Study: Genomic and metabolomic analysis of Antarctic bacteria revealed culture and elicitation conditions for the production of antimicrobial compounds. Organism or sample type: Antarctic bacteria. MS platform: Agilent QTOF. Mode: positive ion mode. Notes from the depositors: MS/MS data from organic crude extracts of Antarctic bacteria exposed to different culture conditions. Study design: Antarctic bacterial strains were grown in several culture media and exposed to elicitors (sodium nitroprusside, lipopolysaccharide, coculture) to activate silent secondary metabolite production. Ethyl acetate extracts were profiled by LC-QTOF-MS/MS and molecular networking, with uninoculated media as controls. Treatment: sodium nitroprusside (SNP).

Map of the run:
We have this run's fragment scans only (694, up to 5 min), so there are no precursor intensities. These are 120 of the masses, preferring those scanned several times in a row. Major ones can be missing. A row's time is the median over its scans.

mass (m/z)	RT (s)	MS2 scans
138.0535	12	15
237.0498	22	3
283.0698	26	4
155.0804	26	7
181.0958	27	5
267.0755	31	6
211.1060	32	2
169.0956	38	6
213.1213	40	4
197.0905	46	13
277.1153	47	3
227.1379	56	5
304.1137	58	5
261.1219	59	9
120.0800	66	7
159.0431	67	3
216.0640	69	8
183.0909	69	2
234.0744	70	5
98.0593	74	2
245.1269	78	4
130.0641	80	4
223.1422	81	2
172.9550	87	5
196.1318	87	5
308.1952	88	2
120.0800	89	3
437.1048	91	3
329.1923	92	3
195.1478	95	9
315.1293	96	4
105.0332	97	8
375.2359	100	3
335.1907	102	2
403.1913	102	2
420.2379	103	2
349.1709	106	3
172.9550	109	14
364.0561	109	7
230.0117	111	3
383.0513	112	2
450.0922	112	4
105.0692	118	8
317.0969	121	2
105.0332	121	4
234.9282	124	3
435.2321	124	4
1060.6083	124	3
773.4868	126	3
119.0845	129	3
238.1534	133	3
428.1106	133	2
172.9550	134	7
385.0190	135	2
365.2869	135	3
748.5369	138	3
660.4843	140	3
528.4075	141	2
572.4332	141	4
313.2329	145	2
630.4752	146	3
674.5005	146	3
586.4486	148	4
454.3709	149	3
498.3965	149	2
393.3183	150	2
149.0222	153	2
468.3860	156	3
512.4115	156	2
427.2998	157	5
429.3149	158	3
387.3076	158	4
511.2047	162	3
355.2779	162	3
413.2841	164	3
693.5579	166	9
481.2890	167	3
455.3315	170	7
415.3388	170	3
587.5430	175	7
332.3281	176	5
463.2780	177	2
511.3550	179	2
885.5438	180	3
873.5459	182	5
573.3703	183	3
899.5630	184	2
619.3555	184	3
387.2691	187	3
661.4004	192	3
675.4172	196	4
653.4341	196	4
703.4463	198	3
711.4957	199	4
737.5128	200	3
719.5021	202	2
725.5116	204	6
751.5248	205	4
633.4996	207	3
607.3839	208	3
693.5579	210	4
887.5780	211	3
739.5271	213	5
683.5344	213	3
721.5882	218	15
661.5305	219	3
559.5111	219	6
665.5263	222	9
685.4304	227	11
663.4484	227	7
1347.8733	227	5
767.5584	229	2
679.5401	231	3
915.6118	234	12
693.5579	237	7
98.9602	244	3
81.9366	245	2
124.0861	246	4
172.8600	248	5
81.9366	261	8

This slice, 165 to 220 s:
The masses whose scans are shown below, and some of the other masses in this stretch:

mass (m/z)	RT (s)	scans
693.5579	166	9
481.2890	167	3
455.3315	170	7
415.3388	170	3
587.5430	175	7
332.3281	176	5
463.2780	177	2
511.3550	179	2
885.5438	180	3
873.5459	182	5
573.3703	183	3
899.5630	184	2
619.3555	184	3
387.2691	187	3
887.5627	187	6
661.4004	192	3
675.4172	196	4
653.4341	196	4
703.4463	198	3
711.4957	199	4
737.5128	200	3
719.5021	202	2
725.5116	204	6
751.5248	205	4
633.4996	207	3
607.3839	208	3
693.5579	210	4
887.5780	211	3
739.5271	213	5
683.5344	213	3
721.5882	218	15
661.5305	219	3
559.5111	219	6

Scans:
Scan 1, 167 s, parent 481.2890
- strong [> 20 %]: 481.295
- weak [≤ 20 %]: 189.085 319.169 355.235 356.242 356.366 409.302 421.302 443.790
Likely formula C28H42O5 ([M+Na]+, ion C28H42NaO5+). Another ion of the same compound would help confirm this.

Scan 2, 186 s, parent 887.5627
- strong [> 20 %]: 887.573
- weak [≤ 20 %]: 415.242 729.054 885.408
Ion formula probably C52H80NaO10+.

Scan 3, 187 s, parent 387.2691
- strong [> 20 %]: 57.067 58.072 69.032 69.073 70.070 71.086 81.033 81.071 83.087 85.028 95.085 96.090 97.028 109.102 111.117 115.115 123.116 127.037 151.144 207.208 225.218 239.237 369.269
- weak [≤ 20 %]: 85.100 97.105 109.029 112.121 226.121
Losses from the precursor: C6H10O5 to 225.218, C6H12O6 to 207.208. Ion formula probably C21H39O6+. A better scan would help confirm this.

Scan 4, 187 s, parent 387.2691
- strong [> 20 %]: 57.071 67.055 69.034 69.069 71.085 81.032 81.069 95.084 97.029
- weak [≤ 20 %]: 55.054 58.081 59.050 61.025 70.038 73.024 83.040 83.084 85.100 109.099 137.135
Ion formula probably C21H39O6+. A better scan would help confirm this.

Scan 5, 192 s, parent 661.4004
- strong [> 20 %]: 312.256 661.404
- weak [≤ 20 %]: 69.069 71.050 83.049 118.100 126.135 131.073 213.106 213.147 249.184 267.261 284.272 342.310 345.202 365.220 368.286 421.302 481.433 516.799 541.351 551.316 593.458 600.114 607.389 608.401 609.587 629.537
Fragments with one fitting formula: 71.050 C4H7O+, 69.069 C5H9+. No formula scored well. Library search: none.

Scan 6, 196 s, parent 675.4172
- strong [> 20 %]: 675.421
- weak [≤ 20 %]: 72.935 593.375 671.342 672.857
Ion formula probably C40H60NaO7+. A better scan would help confirm this.

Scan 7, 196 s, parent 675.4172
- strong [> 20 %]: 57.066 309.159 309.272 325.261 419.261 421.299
Ion formula probably C40H60NaO7+. A better scan would help confirm this.

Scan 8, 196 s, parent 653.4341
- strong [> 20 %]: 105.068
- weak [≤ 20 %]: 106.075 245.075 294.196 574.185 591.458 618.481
Ion formula probably C40H61O7+. Another ion of the same compound would help confirm this.

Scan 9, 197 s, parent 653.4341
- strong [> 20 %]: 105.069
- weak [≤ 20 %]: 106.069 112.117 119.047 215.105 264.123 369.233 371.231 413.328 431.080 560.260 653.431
Ion formula probably C40H61O7+. Another ion of the same compound would help confirm this.

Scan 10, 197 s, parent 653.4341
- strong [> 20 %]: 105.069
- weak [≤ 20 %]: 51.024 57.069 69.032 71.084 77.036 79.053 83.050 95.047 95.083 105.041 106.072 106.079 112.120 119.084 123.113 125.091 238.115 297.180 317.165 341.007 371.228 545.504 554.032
Ion formula probably C40H61O7+. Another ion of the same compound would help confirm this.

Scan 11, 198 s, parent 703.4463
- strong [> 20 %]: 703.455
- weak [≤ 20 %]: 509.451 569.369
Ion formula probably C42H64NaO7+. A better scan would help confirm this.

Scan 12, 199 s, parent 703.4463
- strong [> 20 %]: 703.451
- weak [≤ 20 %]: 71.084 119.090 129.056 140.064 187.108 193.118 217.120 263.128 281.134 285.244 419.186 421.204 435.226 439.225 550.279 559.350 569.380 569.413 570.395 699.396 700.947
Ion formula probably C42H64NaO7+. A better scan would help confirm this.

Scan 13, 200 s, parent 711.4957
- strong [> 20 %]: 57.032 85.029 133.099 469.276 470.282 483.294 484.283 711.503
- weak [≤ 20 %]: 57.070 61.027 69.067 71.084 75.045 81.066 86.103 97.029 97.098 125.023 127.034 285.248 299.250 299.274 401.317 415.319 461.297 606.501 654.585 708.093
Fragments with one fitting formula: 85.029 C4H5O2+, 71.084 C5H11+, 61.027 C2H5O2+, 57.070 C4H9+, 57.032 C3H5O+. No formula scored well. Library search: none.

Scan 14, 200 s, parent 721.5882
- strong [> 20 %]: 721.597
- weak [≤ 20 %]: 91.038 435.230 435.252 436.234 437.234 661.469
Ion formula probably C51H77O2+. A better scan would help confirm this.

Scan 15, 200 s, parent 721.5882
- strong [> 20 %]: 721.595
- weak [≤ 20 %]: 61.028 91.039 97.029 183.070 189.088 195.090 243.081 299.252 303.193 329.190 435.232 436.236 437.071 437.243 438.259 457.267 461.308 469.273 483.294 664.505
Ion formula probably C51H77O2+. A better scan would help confirm this.

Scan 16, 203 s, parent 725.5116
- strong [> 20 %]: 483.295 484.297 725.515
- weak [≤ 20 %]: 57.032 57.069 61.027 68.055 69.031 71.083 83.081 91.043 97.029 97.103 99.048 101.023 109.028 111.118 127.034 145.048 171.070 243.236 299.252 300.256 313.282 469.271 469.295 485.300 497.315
Fragments with one fitting formula: 111.118 C8H15+, 61.027 C2H5O2+, 57.069 C4H9+, 57.032 C3H5O+. No formula scored well. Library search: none.

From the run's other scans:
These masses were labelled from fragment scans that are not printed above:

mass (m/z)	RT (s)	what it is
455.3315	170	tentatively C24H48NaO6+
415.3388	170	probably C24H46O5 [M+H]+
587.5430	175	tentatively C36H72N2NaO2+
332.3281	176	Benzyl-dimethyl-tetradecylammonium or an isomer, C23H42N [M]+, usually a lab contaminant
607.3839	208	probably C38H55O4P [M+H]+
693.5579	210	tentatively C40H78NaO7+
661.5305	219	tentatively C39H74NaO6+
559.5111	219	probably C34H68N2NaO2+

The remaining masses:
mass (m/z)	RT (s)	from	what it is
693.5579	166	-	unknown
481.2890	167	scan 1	probably C28H42O5 [M+Na]+
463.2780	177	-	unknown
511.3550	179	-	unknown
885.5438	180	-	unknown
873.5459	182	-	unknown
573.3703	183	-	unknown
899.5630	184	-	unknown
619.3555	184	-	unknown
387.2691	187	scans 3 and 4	tentatively C21H39O6+
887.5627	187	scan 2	tentatively C52H80NaO10+
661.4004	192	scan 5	unknown
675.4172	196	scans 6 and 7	tentatively C40H60NaO7+
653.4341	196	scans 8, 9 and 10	tentatively C40H61O7+
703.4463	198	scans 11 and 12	tentatively C42H64NaO7+
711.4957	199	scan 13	unknown
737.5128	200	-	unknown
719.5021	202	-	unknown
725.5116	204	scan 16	unknown
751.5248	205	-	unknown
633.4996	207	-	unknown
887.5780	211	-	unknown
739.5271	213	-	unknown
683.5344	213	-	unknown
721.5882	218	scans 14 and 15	tentatively C51H77O2+